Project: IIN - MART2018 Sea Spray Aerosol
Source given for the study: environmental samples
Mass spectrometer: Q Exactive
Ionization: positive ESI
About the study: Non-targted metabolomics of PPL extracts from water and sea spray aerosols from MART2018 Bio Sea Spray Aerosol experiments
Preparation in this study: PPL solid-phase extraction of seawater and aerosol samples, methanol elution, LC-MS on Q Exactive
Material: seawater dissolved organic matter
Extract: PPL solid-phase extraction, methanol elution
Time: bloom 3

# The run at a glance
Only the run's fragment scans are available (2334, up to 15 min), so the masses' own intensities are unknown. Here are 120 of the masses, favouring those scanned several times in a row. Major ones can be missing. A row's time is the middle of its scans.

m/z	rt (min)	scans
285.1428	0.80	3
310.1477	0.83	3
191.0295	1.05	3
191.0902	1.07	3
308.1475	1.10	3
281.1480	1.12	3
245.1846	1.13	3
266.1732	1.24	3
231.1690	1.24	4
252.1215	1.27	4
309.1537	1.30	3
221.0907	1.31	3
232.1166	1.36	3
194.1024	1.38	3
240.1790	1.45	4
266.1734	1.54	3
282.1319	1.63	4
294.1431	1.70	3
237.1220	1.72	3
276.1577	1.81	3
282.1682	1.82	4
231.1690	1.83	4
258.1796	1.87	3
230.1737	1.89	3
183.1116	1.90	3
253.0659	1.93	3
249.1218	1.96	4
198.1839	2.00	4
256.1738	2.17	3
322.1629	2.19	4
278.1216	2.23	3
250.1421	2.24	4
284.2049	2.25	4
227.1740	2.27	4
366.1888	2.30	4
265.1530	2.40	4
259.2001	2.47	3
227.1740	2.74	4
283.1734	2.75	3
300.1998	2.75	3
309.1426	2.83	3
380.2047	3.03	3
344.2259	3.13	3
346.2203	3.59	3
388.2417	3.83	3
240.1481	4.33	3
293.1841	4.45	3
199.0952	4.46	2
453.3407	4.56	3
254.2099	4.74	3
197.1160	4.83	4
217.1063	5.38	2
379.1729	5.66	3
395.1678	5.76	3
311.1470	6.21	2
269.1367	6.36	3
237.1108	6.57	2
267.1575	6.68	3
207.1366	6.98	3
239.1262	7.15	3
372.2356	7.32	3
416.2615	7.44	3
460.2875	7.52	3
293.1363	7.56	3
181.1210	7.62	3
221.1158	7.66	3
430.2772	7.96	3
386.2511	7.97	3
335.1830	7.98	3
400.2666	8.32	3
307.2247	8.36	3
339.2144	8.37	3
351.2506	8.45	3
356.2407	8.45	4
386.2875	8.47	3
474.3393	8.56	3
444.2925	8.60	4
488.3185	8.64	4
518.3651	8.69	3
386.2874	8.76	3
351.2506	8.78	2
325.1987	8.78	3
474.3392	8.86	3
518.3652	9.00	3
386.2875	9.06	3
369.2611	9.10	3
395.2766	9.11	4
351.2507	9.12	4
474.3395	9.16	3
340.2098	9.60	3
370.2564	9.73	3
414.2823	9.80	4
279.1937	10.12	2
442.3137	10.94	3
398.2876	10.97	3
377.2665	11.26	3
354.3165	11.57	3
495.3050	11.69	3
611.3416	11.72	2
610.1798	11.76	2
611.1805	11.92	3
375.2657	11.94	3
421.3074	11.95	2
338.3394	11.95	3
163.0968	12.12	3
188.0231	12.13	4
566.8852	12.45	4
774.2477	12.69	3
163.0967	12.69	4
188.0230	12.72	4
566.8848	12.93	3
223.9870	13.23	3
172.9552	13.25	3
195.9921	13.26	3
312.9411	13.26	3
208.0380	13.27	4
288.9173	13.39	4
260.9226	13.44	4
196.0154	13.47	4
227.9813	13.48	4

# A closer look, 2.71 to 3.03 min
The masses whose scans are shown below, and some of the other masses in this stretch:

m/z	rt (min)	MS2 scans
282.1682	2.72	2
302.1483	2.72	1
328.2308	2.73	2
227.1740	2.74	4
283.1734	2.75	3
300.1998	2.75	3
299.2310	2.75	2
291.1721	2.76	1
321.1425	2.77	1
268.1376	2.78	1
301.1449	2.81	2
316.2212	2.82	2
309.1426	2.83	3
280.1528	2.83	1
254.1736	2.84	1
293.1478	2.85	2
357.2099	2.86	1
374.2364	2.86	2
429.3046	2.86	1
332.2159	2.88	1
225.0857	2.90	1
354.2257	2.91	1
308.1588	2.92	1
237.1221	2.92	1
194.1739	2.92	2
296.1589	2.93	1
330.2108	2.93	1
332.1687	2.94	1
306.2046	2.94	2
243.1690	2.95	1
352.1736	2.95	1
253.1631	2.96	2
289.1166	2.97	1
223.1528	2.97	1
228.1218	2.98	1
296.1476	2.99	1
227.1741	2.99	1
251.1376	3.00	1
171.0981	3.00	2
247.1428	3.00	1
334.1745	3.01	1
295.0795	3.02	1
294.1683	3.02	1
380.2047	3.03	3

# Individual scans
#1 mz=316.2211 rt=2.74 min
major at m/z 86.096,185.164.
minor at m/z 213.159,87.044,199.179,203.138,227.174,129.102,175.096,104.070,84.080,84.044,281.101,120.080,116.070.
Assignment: Fragment formulas: 185.164 C10H21N2O+, 86.096 C5H12N+. Ion C15H30N3O4+, likely [M+H]+ of C15H29N3O4; structure open. Class: Polypeptides.

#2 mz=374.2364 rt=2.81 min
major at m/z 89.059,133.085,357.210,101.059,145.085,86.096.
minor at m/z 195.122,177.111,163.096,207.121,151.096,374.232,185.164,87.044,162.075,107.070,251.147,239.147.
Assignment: Fragment formulas: 357.210 C15H33O9+, 133.085 C6H13O3+, 89.059 C4H9O2+. Composition C15H36NO9+; not identified further. Class: Glycerolipids.

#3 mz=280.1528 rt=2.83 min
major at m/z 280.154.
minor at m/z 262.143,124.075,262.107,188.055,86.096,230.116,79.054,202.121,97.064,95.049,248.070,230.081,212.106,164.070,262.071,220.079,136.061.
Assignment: Fragments: 230.116 C14H16NO2+, 124.075 C7H10NO+, 86.096 C5H12N+, 79.054 C6H7+. Composition C15H22NO4+; not identified further.

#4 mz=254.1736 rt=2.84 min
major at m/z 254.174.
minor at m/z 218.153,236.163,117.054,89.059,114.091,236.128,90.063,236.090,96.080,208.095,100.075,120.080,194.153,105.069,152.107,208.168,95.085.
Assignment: Fragment formulas: 236.163 C14H22NO2+, 218.153 C14H20NO+. Ion C14H24NO3+, likely [M+H]+ of C14H23NO3; structure open.

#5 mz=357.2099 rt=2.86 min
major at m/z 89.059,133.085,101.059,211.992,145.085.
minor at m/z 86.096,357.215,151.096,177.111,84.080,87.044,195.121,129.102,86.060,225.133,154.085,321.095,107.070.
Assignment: Low-mass fragments fit 145.085 C7H13O3+, 133.085 C6H13O3+, 101.059 C5H9O2+, 89.059 C4H9O2+, 86.096 C5H12N+.

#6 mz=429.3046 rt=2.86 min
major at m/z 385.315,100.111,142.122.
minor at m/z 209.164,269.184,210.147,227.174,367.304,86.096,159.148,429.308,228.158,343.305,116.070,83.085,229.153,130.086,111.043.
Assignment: Peaks explained: 385.315 C20H41N4O3+, 142.122 C8H16NO+, 100.111 C6H14N+. Ion C21H41N4O5+, likely [M+H]+ of C21H40N4O5; structure open. Class: Fatty Acyls.

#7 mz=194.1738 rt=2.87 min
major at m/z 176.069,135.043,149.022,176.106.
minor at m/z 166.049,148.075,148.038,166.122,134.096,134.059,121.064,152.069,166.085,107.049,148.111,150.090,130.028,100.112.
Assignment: No confident match or formula.

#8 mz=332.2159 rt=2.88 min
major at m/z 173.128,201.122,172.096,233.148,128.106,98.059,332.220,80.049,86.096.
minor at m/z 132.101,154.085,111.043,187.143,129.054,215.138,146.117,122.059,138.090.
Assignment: Assigned ions: 233.148 C10H21N2O4+, 201.122 C9H17N2O3+, 173.128 C8H17N2O2+, 172.096 C8H14NO3+, 128.106 C7H14NO+, 98.059 C5H8NO+. Ion C15H30N3O5+, likely [M+H]+ of C15H29N3O5; structure open. Class: Polypeptides.
Chance of each structure for C15H29N3O5 [M+H]+:
- Val-Thr-Ile, CCC(C)C(NC(=O)C(NC(=O)C(N)C(C)C)C(C)O)C(=O)O: 0.08
- Val-Thr-Leu, CC(C)CC(NC(=O)C(NC(=O)C(N)C(C)C)C(C)O)C(=O)O: 0.06
- not listed: 0.86

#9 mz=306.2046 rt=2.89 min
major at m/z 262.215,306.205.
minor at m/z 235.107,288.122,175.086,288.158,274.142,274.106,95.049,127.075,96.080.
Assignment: Best ion formula, uncertain: C18H28NO3+.

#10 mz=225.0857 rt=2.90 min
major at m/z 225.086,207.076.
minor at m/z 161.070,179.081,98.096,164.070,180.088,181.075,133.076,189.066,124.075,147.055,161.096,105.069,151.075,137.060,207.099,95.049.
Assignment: Assigned ions: 207.076 C10H11N2O3+, 161.070 C9H9N2O+. Ion C10H13N2O4+, likely [M+H]+ of C10H12N2O4; structure open.

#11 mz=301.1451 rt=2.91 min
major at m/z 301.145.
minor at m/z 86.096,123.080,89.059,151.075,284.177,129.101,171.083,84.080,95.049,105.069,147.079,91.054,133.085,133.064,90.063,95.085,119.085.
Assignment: Low-mass fragments fit 151.075 C9H11O2+, 123.080 C8H11O+, 89.059 C4H9O2+, 86.096 C5H12N+, 84.080 C5H10N+.

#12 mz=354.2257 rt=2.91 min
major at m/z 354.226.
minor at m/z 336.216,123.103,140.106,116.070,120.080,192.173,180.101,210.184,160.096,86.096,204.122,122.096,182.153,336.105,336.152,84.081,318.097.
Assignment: Fragments: 336.216 C19H30NO4+, 192.173 C13H22N+, 180.101 C10H14NO2+, 140.106 C8H14NO+, 120.080 C8H10N+, 116.070 C5H10NO2+. Best ion formula, uncertain: C19H32NO5+.

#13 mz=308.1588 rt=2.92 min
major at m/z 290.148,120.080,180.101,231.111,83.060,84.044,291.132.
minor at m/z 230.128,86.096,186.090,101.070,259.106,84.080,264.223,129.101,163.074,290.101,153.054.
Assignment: Fragment formulas: 290.148 C15H20N3O3+, 231.111 C13H15N2O2+, 180.101 C10H14NO2+, 120.080 C8H10N+. Ion C15H22N3O4+, likely [M+H]+ of C15H21N3O4; structure open. Class: Carboxylic acids and derivatives.
Chance of each structure for C15H21N3O4 [M+H]+:
- COC(=O)C(Cc1ccccc1)NC(=O)C(N)CCC(N)=O (in silico): 0.21
- not listed: 0.79

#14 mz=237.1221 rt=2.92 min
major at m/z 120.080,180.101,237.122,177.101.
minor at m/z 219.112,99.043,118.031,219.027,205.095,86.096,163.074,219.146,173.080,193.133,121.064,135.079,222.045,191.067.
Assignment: Assigned ions: 219.112 C12H15N2O2+, 180.101 C10H14NO2+, 177.101 C10H13N2O+, 120.080 C8H10N+. [M+H]+ of C12H16N2O3; probably methyl (2S)-2-[(2-aminoacetyl)amino]-3-phenylpropanoate, COC(=O)C(Cc1ccccc1)NC(=O)CN or a near isomer. Class: Carboxylic acids and derivatives.

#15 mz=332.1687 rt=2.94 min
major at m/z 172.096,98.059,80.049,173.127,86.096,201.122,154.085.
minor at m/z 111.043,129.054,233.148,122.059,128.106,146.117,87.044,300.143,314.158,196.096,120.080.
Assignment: Fragment formulas: 172.096 C8H14NO3+, 98.059 C5H8NO+, 86.096 C5H12N+, 80.049 C5H6N+. Composition C15H26NO7+; not identified further.

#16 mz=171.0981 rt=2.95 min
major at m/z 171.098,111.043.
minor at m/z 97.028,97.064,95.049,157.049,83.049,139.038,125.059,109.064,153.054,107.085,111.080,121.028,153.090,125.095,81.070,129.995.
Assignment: Low-mass fragments fit 125.059 C7H9O2+, 111.043 C6H7O2+, 97.064 C6H9O+, 97.028 C5H5O2+, 95.049 C6H7O+.

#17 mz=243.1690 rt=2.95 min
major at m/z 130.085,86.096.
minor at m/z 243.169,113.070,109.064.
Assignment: Peaks explained: 130.085 C6H12NO2+, 86.096 C5H12N+. Ion C12H23N2O3+, likely [M+H]+ of C12H22N2O3; structure open. Class: Carboxylic acids and derivatives.

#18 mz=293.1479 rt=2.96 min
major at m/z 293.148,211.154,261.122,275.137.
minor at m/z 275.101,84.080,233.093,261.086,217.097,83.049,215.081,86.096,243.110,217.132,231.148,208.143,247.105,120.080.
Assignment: Precursor loses H2O to 275.137, CH4O to 261.122. Low-mass fragments fit 120.080 C8H10N+, 86.096 C5H12N+, 84.080 C5H10N+, 83.049 C5H7O+.

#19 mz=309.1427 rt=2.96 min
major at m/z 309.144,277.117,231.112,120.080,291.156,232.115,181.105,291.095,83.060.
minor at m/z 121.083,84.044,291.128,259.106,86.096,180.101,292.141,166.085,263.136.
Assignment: Ion C15H21N2O5+, likely [M+H]+ of C15H20N2O5; structure open.

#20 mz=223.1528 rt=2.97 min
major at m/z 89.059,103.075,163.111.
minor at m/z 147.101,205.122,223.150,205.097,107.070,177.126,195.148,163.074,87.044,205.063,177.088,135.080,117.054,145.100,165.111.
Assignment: Assigned product ions: 147.101 C7H15O3+, 135.080 C9H11O+, 107.070 C4H11O3+, 103.075 C5H11O2+, 89.059 C4H9O2+, 87.044 C4H7O2+. Ion C10H23O5+, likely [M+H]+ of C10H22O5; structure open. Class: Organooxygen compounds.
Chance of each structure for C10H22O5 [M+H]+:
- CC(O)COC(C)COCCOCCO (in silico): 0.08
- 2-[2-[2-(2-hydroxyethoxy)ethoxy]propoxy]propan-1-ol, CC(CO)OCC(C)OCCOCCO: 0.05
- CC(O)COCC(C)OCCOCCO (in silico): 0.04
- not listed: 0.83

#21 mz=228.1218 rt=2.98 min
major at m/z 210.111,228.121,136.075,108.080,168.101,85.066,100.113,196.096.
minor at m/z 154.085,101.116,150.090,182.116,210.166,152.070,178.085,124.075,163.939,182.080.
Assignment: Fragment formulas: 210.111 C11H16NO3+, 196.096 C10H14NO3+, 168.101 C9H14NO2+, 154.085 C8H12NO2+, 136.075 C8H10NO+, 108.080 C7H10N+. Ion C11H18NO4+, likely [M+H]+ of C11H17NO4; structure open.

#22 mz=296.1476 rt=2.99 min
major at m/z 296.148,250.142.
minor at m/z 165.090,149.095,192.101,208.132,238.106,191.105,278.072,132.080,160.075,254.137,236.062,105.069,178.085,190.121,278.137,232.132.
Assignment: Assigned product ions: 250.142 C14H20NO3+, 192.101 C11H14NO2+, 165.090 C10H13O2+, 149.095 C10H13O+. Ion C15H22NO5+, likely [M+H]+ of C15H21NO5; structure open.

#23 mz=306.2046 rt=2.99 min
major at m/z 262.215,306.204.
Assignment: Best ion formula, uncertain: C18H28NO3+. A better scan would help confirm this.

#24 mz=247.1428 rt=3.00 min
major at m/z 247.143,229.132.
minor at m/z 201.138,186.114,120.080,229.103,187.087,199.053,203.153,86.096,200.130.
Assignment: Peaks explained: 229.132 C14H17N2O+, 201.138 C13H17N2+, 120.080 C8H10N+. Composition C14H19N2O2+; not identified further.

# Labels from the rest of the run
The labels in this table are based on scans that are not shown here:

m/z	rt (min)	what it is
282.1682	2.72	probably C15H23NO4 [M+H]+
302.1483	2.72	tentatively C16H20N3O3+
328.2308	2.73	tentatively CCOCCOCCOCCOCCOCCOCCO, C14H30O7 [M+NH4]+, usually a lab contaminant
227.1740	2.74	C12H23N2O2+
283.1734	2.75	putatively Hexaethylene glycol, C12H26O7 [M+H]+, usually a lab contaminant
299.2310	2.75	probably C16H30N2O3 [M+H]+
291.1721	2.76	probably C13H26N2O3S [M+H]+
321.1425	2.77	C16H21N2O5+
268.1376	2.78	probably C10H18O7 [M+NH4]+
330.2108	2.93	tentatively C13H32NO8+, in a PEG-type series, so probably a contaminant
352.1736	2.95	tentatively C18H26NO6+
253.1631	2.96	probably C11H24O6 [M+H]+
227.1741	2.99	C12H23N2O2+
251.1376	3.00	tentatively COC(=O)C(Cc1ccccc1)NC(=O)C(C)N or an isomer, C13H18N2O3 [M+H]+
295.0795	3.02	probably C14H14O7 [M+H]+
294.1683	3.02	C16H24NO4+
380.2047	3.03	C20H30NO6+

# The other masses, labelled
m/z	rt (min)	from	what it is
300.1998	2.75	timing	probably [M+NH4]+ of the molecule that gives 283.1734 (putatively Hexaethylene glycol), usually a lab contaminant
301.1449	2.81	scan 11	unknown
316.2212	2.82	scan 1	probably C15H29N3O4 [M+H]+
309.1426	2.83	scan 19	probably C15H20N2O5 [M+H]+
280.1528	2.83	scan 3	C15H22NO4+
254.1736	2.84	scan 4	probably C14H23NO3 [M+H]+
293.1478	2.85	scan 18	unknown
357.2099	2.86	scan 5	unknown
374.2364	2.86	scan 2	C15H36NO9+, in a PEG-type series, so probably a contaminant
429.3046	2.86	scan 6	probably C21H40N4O5 [M+H]+
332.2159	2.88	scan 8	probably C15H29N3O5 [M+H]+
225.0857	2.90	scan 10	probably C10H12N2O4 [M+H]+
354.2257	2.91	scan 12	tentatively C19H32NO5+
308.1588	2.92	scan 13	probably C15H21N3O4 [M+H]+
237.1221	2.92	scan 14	likely methyl (2S)-2-[(2-aminoacetyl)amino]-3-phenylpropanoate or an isomer, C12H16N2O3 [M+H]+
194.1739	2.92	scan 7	unknown
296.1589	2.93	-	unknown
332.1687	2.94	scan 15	C15H26NO7+
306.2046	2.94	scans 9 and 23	tentatively C18H28NO3+
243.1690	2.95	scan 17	probably C12H22N2O3 [M+H]+
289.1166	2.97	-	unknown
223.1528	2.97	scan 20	probably C10H22O5 [M+H]+
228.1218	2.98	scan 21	probably C11H17NO4 [M+H]+
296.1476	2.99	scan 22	probably C15H21NO5 [M+H]+
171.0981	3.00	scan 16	unknown
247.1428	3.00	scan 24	C14H19N2O2+
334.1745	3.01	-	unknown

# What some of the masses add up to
- At 2.75 min, 2 masses probably come from one molecule, putatively Hexaethylene glycol (C12H26O7), usually a lab contaminant: 283.1734 [M+H]+ and 300.1998 [M+NH4]+.